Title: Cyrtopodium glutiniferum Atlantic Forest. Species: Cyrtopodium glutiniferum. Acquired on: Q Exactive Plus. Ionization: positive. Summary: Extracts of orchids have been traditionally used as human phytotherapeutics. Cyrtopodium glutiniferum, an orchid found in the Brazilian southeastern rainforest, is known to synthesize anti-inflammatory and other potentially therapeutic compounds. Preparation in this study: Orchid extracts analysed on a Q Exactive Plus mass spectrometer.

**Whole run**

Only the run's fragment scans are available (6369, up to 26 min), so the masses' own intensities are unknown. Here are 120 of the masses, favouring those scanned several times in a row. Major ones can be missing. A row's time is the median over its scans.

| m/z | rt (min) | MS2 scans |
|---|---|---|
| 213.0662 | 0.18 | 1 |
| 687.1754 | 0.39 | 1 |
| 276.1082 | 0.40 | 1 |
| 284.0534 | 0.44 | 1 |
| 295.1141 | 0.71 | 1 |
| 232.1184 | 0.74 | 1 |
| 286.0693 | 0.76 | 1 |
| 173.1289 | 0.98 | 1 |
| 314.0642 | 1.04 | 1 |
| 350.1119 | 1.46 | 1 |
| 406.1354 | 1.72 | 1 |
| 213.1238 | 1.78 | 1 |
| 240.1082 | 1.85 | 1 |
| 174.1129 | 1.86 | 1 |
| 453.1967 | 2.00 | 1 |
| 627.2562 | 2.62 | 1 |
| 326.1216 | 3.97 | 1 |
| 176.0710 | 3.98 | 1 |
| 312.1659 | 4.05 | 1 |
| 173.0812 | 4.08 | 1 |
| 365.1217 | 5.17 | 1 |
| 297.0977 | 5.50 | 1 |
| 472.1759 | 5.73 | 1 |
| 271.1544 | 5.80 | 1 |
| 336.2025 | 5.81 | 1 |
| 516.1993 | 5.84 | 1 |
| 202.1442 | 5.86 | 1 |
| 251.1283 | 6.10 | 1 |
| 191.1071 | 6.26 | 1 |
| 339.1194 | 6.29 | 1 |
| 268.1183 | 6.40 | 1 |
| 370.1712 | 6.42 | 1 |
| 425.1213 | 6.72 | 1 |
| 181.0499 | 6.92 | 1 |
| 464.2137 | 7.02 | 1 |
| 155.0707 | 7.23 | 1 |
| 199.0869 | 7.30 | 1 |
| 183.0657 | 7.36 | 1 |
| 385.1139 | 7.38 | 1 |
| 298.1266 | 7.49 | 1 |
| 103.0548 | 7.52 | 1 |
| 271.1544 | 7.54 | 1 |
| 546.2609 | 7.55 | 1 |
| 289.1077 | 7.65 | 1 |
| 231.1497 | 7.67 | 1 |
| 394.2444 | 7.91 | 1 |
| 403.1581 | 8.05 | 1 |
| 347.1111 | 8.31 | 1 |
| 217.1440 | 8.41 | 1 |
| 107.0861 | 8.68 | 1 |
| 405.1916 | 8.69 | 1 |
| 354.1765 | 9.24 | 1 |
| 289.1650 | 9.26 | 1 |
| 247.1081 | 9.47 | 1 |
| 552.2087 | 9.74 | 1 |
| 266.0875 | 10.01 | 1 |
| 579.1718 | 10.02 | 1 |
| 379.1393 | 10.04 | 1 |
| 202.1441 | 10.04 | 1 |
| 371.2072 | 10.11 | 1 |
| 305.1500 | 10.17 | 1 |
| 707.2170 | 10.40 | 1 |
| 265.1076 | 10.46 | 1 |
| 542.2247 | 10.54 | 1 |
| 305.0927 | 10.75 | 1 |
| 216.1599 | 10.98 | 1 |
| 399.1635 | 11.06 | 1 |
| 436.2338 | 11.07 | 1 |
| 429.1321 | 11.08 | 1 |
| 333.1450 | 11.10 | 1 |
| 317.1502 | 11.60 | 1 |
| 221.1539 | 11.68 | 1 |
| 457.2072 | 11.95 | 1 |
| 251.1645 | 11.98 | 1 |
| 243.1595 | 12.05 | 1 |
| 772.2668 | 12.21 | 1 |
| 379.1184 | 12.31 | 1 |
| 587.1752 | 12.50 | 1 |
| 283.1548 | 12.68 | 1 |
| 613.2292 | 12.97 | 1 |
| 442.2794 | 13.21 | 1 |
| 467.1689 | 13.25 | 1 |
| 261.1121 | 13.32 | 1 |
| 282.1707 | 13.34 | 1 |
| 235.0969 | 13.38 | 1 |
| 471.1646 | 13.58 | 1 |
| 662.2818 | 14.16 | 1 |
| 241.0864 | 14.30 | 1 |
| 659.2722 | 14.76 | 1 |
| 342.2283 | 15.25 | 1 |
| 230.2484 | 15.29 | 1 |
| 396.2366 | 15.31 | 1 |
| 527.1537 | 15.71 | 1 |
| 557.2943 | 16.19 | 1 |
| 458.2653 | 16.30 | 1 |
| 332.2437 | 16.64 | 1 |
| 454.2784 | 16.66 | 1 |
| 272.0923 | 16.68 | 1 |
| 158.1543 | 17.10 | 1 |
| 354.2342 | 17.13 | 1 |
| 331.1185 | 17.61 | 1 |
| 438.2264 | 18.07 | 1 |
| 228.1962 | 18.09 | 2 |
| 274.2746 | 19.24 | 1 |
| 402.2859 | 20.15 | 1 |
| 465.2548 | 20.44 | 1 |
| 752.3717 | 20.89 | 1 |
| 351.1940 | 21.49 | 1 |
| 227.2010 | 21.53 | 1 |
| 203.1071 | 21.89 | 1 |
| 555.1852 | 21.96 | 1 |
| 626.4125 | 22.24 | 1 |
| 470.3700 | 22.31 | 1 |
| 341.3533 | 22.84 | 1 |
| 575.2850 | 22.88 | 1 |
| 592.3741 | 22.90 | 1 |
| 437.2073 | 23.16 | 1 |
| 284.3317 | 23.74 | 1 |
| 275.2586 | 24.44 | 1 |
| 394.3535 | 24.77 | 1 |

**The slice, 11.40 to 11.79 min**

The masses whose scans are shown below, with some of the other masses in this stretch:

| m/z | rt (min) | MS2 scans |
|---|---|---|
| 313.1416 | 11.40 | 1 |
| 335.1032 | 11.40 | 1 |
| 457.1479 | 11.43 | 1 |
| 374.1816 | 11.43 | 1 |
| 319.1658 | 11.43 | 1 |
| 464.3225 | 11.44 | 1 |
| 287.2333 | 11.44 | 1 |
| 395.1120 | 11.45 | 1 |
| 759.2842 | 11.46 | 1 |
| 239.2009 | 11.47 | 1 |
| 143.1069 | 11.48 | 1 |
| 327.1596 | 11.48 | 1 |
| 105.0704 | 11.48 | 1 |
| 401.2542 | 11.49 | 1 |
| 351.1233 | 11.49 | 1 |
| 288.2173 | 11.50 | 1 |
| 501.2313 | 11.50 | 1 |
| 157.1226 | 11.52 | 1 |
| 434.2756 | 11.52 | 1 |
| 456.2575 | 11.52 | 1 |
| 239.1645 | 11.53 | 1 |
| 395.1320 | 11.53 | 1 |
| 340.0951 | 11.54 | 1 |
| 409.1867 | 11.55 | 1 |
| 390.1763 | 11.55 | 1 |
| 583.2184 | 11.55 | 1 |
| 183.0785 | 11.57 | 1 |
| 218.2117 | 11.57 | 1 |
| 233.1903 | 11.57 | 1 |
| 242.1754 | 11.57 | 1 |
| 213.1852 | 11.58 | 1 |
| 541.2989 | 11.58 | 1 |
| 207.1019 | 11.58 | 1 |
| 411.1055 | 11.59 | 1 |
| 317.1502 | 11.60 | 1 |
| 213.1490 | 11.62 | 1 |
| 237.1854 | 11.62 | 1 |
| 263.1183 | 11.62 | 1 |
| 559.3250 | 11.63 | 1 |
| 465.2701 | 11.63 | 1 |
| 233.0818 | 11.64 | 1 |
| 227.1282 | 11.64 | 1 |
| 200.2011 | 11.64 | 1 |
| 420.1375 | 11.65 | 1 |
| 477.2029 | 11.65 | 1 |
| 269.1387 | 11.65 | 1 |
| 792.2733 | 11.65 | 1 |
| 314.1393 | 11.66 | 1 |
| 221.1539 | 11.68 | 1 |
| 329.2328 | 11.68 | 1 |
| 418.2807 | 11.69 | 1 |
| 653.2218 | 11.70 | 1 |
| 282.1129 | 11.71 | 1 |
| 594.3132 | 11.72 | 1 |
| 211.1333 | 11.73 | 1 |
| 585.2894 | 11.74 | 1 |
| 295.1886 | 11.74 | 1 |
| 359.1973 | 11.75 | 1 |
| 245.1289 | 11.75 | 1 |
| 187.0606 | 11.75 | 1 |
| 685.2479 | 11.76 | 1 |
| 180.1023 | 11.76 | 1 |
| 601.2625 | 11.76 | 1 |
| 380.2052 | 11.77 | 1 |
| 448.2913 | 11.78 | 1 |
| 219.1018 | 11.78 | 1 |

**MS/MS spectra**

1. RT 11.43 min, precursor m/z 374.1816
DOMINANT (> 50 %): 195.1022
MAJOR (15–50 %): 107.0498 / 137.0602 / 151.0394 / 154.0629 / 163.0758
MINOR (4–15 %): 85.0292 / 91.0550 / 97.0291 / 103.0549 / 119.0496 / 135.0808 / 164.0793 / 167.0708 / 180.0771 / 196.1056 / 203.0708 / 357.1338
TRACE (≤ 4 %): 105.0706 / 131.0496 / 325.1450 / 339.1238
Ion C17H28NO8+, likely [M+NH4]+ of C17H24O8; structure open. Class: Organooxygen compounds.
Assigned peaks: 203.0708: C12H11O3+; 195.1022: C11H15O3+; 167.0708: C9H11O3+; 163.0758: C10H11O2+; 154.0629: C8H10O3+•; 151.0394: C8H7O3+; 137.0602: C8H9O2+; 135.0808: C9H11O+; 119.0496: C8H7O+; 107.0498: C7H7O+; 103.0549: C8H7+; 97.0291: C5H5O2+; 91.0550: C7H7+; 85.0292: C4H5O2+

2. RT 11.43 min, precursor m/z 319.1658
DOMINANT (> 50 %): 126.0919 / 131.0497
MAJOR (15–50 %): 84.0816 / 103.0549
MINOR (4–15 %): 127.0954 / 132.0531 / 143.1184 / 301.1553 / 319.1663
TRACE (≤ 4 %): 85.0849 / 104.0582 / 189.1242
Ion C17H23N2O4+, likely [M+H]+ of C17H22N2O4; structure open.
Structure candidates for C17H22N2O4 [M+H]+, most likely first: CC(=O)NCCCCC(NC(=O)C=Cc1ccccc1)C(=O)O (in silico) 0.11; CC(=O)NC(CCCCNC(=O)C=Cc1ccccc1)C(=O)O (in silico) 0.08; not listed 0.81
Assigned peaks: 319.1663: C17H23N2O4+ (precursor); 143.1184: C7H15N2O+; 131.0497: C9H7O+; 126.0919: C7H12NO+; 103.0549: C8H7+; 84.0816: C5H10N+

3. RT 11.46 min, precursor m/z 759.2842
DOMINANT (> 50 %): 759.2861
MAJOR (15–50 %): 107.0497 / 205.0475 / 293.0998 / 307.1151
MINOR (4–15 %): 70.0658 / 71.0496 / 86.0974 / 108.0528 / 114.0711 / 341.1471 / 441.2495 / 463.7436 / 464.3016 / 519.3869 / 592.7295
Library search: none. Formula: undetermined. Fragments with one fitting formula: 107.0497 C7H7O+, 71.0496 C4H7O+, 70.0658 C4H8N+. Often a marker: 70.0658 (proline immonium); isomers are possible.

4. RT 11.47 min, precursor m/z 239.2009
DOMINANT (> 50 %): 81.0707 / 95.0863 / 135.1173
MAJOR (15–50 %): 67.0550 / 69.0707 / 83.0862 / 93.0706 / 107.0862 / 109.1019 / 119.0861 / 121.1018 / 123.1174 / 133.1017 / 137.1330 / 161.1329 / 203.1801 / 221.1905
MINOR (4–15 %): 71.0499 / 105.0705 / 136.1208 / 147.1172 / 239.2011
Ion formula C15H27O2+; adduct and structure open.
Assigned peaks: 239.2011: C15H27O2+ (precursor); 221.1905: C15H25O+ (H2O lost); 203.1801: C15H23+ (2 H2O lost); 161.1329: C12H17+; 137.1330: C10H17+; 135.1173: C10H15+; 123.1174: C9H15+; 121.1018: C9H13+; 119.0861: C9H11+; 109.1019: C8H13+; 107.0862: C8H11+; 105.0705: C8H9+; 95.0863: C7H11+; 93.0706: C7H9+; 83.0862: C6H11+; 81.0707: C6H9+; 71.0499: C4H7O+; 69.0707: C5H9+; 67.0550: C5H7+

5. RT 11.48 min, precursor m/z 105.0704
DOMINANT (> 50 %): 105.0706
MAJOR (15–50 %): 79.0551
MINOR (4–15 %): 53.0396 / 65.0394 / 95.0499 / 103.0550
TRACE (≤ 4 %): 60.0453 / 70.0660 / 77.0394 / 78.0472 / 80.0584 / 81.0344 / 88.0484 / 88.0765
Ion formula C8H9+; adduct and structure open.
Assigned peaks: 105.0706: C8H9+ (precursor); 79.0551: C6H7+ (C2H2 lost); 78.0472: C6H6+•; 77.0394: C6H5+ (C2H4 lost); 65.0394: C5H5+ (C3H4 lost); 53.0396: C4H5+ (C4H4 lost)

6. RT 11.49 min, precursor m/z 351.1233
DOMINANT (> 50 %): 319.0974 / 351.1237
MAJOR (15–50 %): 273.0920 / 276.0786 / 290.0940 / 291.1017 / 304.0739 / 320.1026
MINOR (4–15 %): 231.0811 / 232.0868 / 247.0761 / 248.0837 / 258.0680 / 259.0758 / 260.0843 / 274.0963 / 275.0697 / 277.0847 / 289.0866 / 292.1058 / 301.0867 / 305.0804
Ion formula C21H19O5+; adduct and structure open.
Assigned peaks: 351.1237: C21H19O5+ (precursor); 319.0974: C20H15O4+ (CH4O lost); 304.0739: C19H12O4+•; 301.0867: C20H13O3+; 289.0866: C19H13O3+ (C2H6O2 lost); 276.0786: C18H12O3+•; 273.0920: C19H13O2+ (C2H6O3 lost); 259.0758: C18H11O2+ (C3H8O3 lost); 247.0761: C17H11O2+; 231.0811: C17H11O+

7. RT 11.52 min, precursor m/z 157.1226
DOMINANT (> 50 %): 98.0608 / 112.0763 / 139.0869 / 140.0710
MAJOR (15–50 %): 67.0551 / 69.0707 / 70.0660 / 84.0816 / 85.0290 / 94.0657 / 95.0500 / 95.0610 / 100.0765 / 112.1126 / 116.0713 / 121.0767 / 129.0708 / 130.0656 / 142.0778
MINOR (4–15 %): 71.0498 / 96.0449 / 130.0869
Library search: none. Formula: undetermined. Fragments with one fitting formula: 112.1126 C7H14N+, 112.0763 C6H10NO+, 100.0765 C5H10NO+, 98.0608 C5H8NO+, 85.0290 C4H5O2+, 84.0816 C5H10N+, 71.0498 C4H7O+, 69.0707 C5H9+. Often a marker: 84.0816 (lysine or pipecolate immonium); isomers are possible.

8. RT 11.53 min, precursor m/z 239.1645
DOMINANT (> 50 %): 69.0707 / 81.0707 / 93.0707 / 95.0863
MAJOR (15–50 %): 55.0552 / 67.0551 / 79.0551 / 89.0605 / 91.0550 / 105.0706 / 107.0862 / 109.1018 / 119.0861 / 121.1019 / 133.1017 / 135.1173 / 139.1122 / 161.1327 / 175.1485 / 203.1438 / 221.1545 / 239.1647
Ion formula C14H23O3+; adduct and structure open.
Assigned peaks: 239.1647: C14H23O3+ (precursor); 221.1545: C14H21O2+ (H2O lost); 203.1438: C14H19O+ (2 H2O lost); 175.1485: C13H19+ (CH2O2 + H2O lost); 161.1327: C12H17+ (C2H6O3 lost); 139.1122: C9H15O+; 135.1173: C10H15+; 133.1017: C10H13+; 121.1019: C9H13+; 119.0861: C9H11+; 109.1018: C8H13+; 107.0862: C8H11+; 105.0706: C8H9+; 95.0863: C7H11+; 93.0707: C7H9+; 91.0550: C7H7+; 81.0707: C6H9+; 79.0551: C6H7+; 69.0707: C5H9+; 67.0551: C5H7+; 55.0552: C4H7+

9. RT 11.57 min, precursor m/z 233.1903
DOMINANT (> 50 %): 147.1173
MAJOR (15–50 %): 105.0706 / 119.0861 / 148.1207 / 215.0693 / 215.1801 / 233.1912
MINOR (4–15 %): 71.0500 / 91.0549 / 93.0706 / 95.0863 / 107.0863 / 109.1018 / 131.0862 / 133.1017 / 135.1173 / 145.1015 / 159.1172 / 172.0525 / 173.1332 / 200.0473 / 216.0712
Ion formula C16H25O+; adduct and structure open.
Assigned peaks: 233.1912: C16H25O+ (precursor); 215.1801: C16H23+ (H2O lost); 173.1332: C13H17+ (C3H8O lost); 159.1172: C12H15+ (C4H10O lost); 147.1173: C11H15+ (C5H10O lost); 145.1015: C11H13+ (C5H12O lost); 135.1173: C10H15+ (C6H10O lost); 133.1017: C10H13+; 131.0862: C10H11+; 119.0861: C9H11+; 109.1018: C8H13+; 107.0863: C8H11+; 105.0706: C8H9+; 95.0863: C7H11+; 93.0706: C7H9+; 91.0549: C7H7+; 71.0500: C4H7O+

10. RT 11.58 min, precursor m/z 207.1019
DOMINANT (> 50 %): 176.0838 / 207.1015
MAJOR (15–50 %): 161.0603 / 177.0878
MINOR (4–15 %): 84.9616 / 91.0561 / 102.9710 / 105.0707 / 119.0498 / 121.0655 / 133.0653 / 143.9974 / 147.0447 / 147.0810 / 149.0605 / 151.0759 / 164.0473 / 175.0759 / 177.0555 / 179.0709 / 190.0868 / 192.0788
Ion formula C12H15O3+; adduct and structure open.
Assigned peaks: 207.1015: C12H15O3+ (precursor); 192.0788: C11H12O3+•; 179.0709: C10H11O3+ (C2H4 lost); 177.0555: C10H9O3+ (C2H6 lost); 176.0838: C11H12O2+•; 175.0759: C11H11O2+ (CH4O lost); 161.0603: C10H9O2+ (C2H6O lost); 151.0759: C9H11O2+ (C3H4O lost); 149.0605: C9H9O2+ (C3H6O lost); 147.0810: C10H11O+ (C2H4O2 lost); 147.0447: C9H7O2+ (C3H8O lost); 133.0653: C9H9O+ (C3H6O2 lost); 121.0655: C8H9O+ (C4H6O2 lost); 119.0498: C8H7O+ (C4H8O2 lost); 105.0707: C8H9+

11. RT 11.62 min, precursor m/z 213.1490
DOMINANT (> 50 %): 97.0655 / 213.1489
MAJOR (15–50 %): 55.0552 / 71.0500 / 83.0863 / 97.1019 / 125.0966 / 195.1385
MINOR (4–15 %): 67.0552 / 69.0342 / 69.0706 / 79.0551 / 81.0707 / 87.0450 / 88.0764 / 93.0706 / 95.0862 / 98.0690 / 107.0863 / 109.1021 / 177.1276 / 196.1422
Ion formula C12H21O3+; adduct and structure open.
Assigned peaks: 213.1489: C12H21O3+ (precursor); 195.1385: C12H19O2+ (H2O lost); 177.1276: C12H17O+ (2 H2O lost); 125.0966: C8H13O+ (C4H8O2 lost); 109.1021: C8H13+; 107.0863: C8H11+; 97.1019: C7H13+; 97.0655: C6H9O+; 95.0862: C7H11+; 93.0706: C7H9+; 87.0450: C4H7O2+; 83.0863: C6H11+; 81.0707: C6H9+; 79.0551: C6H7+; 71.0500: C4H7O+; 69.0706: C5H9+; 69.0342: C4H5O+; 67.0552: C5H7+; 55.0552: C4H7+

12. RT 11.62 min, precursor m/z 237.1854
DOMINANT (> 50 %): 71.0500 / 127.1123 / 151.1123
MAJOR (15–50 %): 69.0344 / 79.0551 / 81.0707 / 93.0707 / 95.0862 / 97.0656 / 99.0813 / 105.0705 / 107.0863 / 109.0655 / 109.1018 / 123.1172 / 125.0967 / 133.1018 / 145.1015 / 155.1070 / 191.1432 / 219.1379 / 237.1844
Ion formula C15H25O2+; adduct and structure open.
Assigned peaks: 237.1844: C15H25O2+ (precursor); 191.1432: C13H19O+ (C2H6O lost); 155.1070: C9H15O2+ (C6H10 lost); 151.1123: C10H15O+ (C5H10O lost); 133.1018: C10H13+; 127.1123: C8H15O+; 125.0967: C8H13O+; 123.1172: C9H15+; 109.1018: C8H13+; 109.0655: C7H9O+; 107.0863: C8H11+; 105.0705: C8H9+; 99.0813: C6H11O+; 97.0656: C6H9O+; 95.0862: C7H11+; 93.0707: C7H9+; 81.0707: C6H9+; 79.0551: C6H7+; 71.0500: C4H7O+; 69.0344: C4H5O+

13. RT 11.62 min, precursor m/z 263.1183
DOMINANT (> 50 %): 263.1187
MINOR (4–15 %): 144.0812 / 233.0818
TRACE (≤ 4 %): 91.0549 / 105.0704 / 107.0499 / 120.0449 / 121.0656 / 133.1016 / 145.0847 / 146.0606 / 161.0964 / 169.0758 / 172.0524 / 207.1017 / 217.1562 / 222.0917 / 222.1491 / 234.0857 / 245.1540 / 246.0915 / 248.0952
Ion C17H15N2O+, likely [M+H]+ of C17H14N2O; structure open.
Structure candidates for C17H14N2O [M+H]+, most likely first: 2-(4,9-dihydro-3H-pyrido[3,4-b]indol-1-yl)phenol, Oc1ccccc1C1=NCCc2c1[nH]c1ccccc21 0.18; Oc1ccc(C2=NCCc3c2[nH]c2ccccc32)cc1 (in silico) 0.09; not listed 0.73
Assigned peaks: 263.1187: C17H15N2O+ (precursor); 248.0952: C16H12N2O+•; 222.0917: C15H12NO+ (C2H3N lost); 146.0606: C9H8NO+; 144.0812: C10H10N+; 121.0656: C8H9O+; 120.0449: C7H6NO+; 107.0499: C7H7O+; 105.0704: C8H9+; 91.0549: C7H7+

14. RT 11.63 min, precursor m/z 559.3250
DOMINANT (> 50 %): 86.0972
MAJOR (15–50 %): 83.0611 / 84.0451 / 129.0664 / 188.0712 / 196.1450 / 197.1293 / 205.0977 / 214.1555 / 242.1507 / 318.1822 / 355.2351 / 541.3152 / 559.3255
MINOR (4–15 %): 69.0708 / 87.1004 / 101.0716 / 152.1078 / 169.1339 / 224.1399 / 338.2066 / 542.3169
Ion C28H43N6O6+, likely [M+H]+ of C28H42N6O6; structure open.
Assigned peaks: 559.3255: C28H43N6O6+ (precursor); 541.3152: C28H41N6O5+ (H2O lost); 355.2351: C17H31N4O4+; 318.1822: C17H24N3O3+; 242.1507: C11H20N3O3+; 224.1399: C11H18N3O2+; 214.1555: C10H20N3O2+; 205.0977: C11H13N2O2+; 197.1293: C10H17N2O2+; 196.1450: C10H18N3O+; 188.0712: C11H10NO2+; 169.1339: C9H17N2O+; 152.1078: C9H14NO+; 129.0664: C5H9N2O2+; 101.0716: C4H9N2O+; 86.0972: C5H12N+; 84.0451: C4H6NO+; 83.0611: C4H7N2+; 69.0708: C5H9+

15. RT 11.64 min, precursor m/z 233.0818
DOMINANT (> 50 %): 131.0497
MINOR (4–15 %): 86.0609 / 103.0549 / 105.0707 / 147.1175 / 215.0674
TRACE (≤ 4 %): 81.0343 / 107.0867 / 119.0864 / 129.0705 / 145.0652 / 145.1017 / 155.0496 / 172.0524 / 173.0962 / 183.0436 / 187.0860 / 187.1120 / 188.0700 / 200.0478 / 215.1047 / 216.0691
Ion formula C13H13O4+; adduct and structure open.
Assigned peaks: 131.0497: C9H7O+; 105.0707: C8H9+; 103.0549: C8H7+

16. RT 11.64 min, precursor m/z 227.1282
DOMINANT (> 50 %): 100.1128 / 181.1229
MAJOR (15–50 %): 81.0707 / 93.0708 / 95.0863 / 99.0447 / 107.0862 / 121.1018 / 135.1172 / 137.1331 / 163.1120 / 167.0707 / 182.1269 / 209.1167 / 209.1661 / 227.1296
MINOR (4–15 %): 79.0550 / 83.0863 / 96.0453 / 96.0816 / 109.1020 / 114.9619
Ion formula C12H19O4+; adduct and structure open.
Assigned peaks: 227.1296: C12H19O4+ (precursor); 181.1229: C11H17O2+ (CH2O2 lost); 167.0707: C9H11O3+ (C3H8O lost); 163.1120: C11H15O+ (CH2O2 + H2O lost); 137.1331: C10H17+ (C2H2O4 lost); 135.1172: C10H15+ (C2H4O4 lost); 121.1018: C9H13+; 109.1020: C8H13+; 107.0862: C8H11+; 99.0447: C5H7O2+; 95.0863: C7H11+; 93.0708: C7H9+; 83.0863: C6H11+; 81.0707: C6H9+; 79.0550: C6H7+

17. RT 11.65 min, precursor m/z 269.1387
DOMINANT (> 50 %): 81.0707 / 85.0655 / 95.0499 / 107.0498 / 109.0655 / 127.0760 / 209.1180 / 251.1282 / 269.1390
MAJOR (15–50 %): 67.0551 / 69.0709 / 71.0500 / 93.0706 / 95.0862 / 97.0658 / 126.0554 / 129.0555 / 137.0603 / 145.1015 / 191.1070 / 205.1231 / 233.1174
Ion formula C14H21O5+; adduct and structure open.
Assigned peaks: 269.1390: C14H21O5+ (precursor); 251.1282: C14H19O4+ (H2O lost); 209.1180: C12H17O3+ (C2H4O2 lost); 205.1231: C13H17O2+ (CH2O2 + H2O lost); 191.1070: C12H15O2+ (C2H6O3 lost); 145.1015: C11H13+; 137.0603: C8H9O2+; 129.0555: C6H9O3+; 127.0760: C7H11O2+; 109.0655: C7H9O+; 107.0498: C7H7O+; 97.0658: C6H9O+; 95.0862: C7H11+; 95.0499: C6H7O+; 93.0706: C7H9+; 85.0655: C5H9O+; 81.0707: C6H9+; 71.0500: C4H7O+; 69.0709: C5H9+; 67.0551: C5H7+

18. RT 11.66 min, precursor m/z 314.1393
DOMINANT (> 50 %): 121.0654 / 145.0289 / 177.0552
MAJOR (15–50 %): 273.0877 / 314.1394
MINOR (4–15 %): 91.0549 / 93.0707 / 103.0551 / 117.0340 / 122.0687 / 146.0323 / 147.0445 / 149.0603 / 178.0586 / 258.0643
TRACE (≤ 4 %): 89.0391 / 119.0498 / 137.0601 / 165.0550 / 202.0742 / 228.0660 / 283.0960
Neutral formula C18H19NO4 ([M+H]+); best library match feruloyltyramine, SMILES COc1cc(C=CC(=O)NCCc2ccc(O)cc2)ccc1O.
Assigned peaks: 314.1394: C18H20NO4+ (precursor); 177.0552: C10H9O3+ feruloyl acylium; 149.0603: C9H9O2+ from *C=Cc1ccc(O)c(OC)c1; 145.0289: C9H5O2+; 121.0654: C8H9O+ from *CCc1ccc(O)cc1; 117.0340: C8H5O+; 103.0551: C8H7+; 93.0707: C7H9+; 91.0549: C7H7+ benzyl/tropylium; 89.0391: C7H5+

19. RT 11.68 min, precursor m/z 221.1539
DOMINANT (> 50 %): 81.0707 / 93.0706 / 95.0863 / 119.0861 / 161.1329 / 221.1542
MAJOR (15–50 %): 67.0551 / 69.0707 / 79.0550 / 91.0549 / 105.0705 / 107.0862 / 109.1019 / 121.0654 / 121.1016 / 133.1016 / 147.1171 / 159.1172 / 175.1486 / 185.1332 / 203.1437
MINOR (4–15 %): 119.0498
Ion formula C14H21O2+; adduct and structure open.
Assigned peaks: 221.1542: C14H21O2+ (precursor); 203.1437: C14H19O+ (H2O lost); 185.1332: C14H17+ (2 H2O lost); 175.1486: C13H19+ (CH2O2 lost); 161.1329: C12H17+ (C2H4O2 lost); 159.1172: C12H15+ (C2H6O2 lost); 147.1171: C11H15+ (C3H6O2 lost); 133.1016: C10H13+ (C4H8O2 lost); 121.1016: C9H13+; 121.0654: C8H9O+; 119.0861: C9H11+; 119.0498: C8H7O+; 109.1019: C8H13+; 107.0862: C8H11+; 105.0705: C8H9+; 95.0863: C7H11+; 93.0706: C7H9+; 91.0549: C7H7+; 81.0707: C6H9+; 79.0550: C6H7+; 69.0707: C5H9+; 67.0551: C5H7+

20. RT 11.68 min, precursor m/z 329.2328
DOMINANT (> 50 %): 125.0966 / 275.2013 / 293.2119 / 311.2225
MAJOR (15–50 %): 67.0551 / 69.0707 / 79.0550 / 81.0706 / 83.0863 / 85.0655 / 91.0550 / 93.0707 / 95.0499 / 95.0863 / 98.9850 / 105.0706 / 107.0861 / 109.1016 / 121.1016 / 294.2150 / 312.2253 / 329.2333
Ion formula C18H33O5+; adduct and structure open.
Assigned peaks: 329.2333: C18H33O5+ (precursor); 311.2225: C18H31O4+ (H2O lost); 293.2119: C18H29O3+ (2 H2O lost); 275.2013: C18H27O2+ (3 H2O lost); 125.0966: C8H13O+; 121.1016: C9H13+; 109.1016: C8H13+; 107.0861: C8H11+; 105.0706: C8H9+; 95.0863: C7H11+; 95.0499: C6H7O+; 93.0707: C7H9+; 91.0550: C7H7+; 85.0655: C5H9O+; 83.0863: C6H11+; 81.0706: C6H9+; 79.0550: C6H7+; 69.0707: C5H9+; 67.0551: C5H7+

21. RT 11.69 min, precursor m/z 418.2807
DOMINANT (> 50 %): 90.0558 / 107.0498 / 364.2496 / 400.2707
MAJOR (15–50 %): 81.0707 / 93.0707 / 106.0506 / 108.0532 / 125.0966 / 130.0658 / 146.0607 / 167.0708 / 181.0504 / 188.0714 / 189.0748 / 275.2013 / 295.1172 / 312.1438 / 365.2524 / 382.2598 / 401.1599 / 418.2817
Ion formula probably C21H40NO7+.
Assigned peaks: 418.2817: C21H40NO7+ (precursor); 400.2707: C21H38NO6+ (H2O lost); 382.2598: C21H36NO5+ (2 H2O lost); 364.2496: C21H34NO4+ (3 H2O lost); 275.2013: C18H27O2+; 188.0714: C11H10NO2+; 181.0504: C9H9O4+; 167.0708: C9H11O3+; 146.0607: C9H8NO+; 130.0658: C9H8N+; 125.0966: C8H13O+; 107.0498: C7H7O+; 106.0506: C3H8NO3+; 93.0707: C7H9+; 90.0558: C3H8NO2+; 81.0707: C6H9+

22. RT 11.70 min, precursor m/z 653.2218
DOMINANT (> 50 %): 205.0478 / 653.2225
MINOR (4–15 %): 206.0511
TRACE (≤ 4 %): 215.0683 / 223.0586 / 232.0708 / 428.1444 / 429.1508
Ion C32H38NaO13+, likely [M+Na]+ of C32H38O13; structure open.
Assigned peaks: 653.2225: C32H38NaO13+ (precursor); 205.0478: C9H10NaO4+

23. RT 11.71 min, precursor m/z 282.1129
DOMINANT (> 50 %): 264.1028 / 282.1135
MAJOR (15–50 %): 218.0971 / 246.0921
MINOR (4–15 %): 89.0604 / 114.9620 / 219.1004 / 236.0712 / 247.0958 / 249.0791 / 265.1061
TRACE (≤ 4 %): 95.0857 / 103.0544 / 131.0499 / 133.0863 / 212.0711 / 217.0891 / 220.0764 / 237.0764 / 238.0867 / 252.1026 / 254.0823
Ion formula C17H16NO3+; adduct and structure open.
Assigned peaks: 282.1135: C17H16NO3+ (precursor); 264.1028: C17H14NO2+ (H2O lost); 252.1026: C16H14NO2+ (CH2O lost); 249.0791: C16H11NO2+•; 246.0921: C17H12NO+ (2 H2O lost); 238.0867: C15H12NO2+ (C2H4O lost); 236.0712: C15H10NO2+ (C2H6O lost); 218.0971: C16H12N+ (CH2O2 + H2O lost); 131.0499: C9H7O+

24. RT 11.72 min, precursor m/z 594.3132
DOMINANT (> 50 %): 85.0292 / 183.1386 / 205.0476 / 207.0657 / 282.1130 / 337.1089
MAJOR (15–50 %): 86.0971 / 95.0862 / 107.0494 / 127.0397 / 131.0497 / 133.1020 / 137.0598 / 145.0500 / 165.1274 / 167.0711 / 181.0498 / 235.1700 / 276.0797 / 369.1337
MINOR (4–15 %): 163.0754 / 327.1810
Ion formula probably C27H48NO13+.
Assigned peaks: 327.1810: C17H27O6+; 282.1130: C17H16NO3+; 276.0797: C18H12O3+•; 235.1700: C15H23O2+; 207.0657: C11H11O4+; 183.1386: C11H19O2+; 181.0498: C9H9O4+; 167.0711: C9H11O3+; 165.1274: C11H17O+; 163.0754: C10H11O2+; 145.0500: C6H9O4+; 137.0598: C8H9O2+; 133.1020: C10H13+; 131.0497: C9H7O+; 127.0397: C6H7O3+; 107.0494: C7H7O+; 95.0862: C7H11+; 85.0292: C4H5O2+

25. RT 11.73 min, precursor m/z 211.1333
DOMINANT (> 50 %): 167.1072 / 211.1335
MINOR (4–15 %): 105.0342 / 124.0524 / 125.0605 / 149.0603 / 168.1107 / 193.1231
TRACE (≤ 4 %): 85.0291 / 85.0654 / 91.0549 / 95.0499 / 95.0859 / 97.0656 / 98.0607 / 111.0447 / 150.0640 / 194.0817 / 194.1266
Ion formula C12H19O3+; adduct and structure open.
Assigned peaks: 211.1335: C12H19O3+ (precursor); 193.1231: C12H17O2+ (H2O lost); 167.1072: C10H15O2+ (C2H4O lost); 149.0603: C9H9O2+; 125.0605: C7H9O2+ (C5H10O lost); 105.0342: C7H5O+

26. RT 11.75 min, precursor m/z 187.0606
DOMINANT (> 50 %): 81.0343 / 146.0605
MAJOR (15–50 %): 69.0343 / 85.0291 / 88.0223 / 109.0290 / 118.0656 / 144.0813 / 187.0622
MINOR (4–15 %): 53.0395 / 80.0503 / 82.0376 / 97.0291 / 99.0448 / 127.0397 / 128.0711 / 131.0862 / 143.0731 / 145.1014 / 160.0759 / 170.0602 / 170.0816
Ion formula C8H11O5+; adduct and structure open. This scan alone may not settle the call.

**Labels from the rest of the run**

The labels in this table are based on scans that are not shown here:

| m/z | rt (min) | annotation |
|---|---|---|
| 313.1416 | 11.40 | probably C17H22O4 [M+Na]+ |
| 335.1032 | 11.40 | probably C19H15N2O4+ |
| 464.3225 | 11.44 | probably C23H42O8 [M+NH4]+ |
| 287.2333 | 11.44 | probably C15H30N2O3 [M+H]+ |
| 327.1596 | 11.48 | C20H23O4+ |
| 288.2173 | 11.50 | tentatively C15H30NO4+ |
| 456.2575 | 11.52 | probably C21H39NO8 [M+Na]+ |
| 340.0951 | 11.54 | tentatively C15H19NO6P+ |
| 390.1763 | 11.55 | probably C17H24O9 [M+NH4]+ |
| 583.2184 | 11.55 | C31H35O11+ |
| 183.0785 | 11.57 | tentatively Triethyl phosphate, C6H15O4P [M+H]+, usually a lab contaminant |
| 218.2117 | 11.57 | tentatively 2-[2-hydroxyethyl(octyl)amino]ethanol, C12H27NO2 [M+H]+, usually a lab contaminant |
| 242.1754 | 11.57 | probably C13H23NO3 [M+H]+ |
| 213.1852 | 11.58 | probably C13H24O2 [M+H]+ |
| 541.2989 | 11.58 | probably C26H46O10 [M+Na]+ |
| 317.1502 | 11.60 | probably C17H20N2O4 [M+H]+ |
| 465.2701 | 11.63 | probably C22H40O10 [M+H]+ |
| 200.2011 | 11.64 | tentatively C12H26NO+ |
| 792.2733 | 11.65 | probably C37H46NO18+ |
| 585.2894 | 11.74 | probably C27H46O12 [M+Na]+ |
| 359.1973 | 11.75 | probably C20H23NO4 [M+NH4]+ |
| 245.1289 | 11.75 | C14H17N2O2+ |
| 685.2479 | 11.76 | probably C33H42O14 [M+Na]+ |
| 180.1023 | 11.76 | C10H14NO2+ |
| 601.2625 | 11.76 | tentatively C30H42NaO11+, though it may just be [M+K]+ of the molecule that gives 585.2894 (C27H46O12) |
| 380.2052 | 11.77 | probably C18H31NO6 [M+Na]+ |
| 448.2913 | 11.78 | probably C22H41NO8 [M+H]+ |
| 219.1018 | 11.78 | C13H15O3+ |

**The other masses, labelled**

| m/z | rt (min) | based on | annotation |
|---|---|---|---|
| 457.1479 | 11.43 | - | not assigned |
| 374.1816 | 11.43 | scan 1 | probably C17H24O8 [M+NH4]+ |
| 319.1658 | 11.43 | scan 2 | probably C17H22N2O4 [M+H]+ |
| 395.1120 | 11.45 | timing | probably [M+K]+ of the molecule that gives 374.1816 (C17H24O8) |
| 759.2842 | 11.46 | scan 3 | not assigned |
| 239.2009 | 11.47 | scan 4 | C15H27O2+ |
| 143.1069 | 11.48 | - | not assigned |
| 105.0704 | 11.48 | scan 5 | C8H9+ |
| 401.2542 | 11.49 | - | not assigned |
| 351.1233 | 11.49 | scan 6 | C21H19O5+ |
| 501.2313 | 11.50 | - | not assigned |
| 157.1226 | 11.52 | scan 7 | not assigned |
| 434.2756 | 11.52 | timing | probably [M+H]+ of the molecule that gives 456.2575 (C21H39NO8) |
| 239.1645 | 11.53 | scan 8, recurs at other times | C14H23O3+ (perhaps background, or a peak's tail) |
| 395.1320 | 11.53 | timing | probably [M+Na]+ of the molecule that gives 390.1763 (C17H24O9) |
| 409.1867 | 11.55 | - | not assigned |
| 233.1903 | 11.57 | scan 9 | C16H25O+ |
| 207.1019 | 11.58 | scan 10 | C12H15O3+ |
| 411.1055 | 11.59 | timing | probably [M+K]+ of the molecule that gives 390.1763 (C17H24O9) |
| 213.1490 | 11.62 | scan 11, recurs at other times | C12H21O3+ (perhaps background, or a peak's tail) |
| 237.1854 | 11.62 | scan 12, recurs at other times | C15H25O2+ (perhaps background, or a peak's tail) |
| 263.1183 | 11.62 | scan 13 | probably C17H14N2O [M+H]+ |
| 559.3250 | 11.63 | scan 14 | probably C28H42N6O6 [M+H]+ |
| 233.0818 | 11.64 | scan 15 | C13H13O4+ |
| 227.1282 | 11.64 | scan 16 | C12H19O4+ |
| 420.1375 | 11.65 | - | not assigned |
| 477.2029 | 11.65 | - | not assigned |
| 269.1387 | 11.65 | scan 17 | C14H21O5+ |
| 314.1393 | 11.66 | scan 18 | putatively feruloyltyramine, C18H19NO4 [M+H]+ |
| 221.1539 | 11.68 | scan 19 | C14H21O2+ |
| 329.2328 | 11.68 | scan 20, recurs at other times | C18H33O5+ (perhaps background, or a peak's tail) |
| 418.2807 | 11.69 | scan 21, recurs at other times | tentatively C21H40NO7+ (perhaps background, or a peak's tail) |
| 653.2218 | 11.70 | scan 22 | probably C32H38O13 [M+Na]+ |
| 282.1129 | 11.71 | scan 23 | C17H16NO3+ |
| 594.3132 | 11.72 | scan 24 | tentatively C27H48NO13+ |
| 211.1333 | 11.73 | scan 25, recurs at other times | C12H19O3+ (perhaps background, or a peak's tail) |
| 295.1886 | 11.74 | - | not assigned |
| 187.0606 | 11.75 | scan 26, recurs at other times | probably C8H11O5+ (perhaps background, or a peak's tail) |

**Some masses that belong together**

- At 11.43 min, 2 masses probably come from one molecule, C17H24O8: 374.1816 [M+NH4]+ and 395.1120 [M+K]+.
- At 11.52 min, 2 masses probably come from one molecule, C21H39NO8: 456.2575 [M+Na]+ and 434.2756 [M+H]+.
- At 11.55 min, 3 masses probably come from one molecule, C17H24O9: 390.1763 [M+NH4]+, 395.1320 [M+Na]+ and 411.1055 [M+K]+.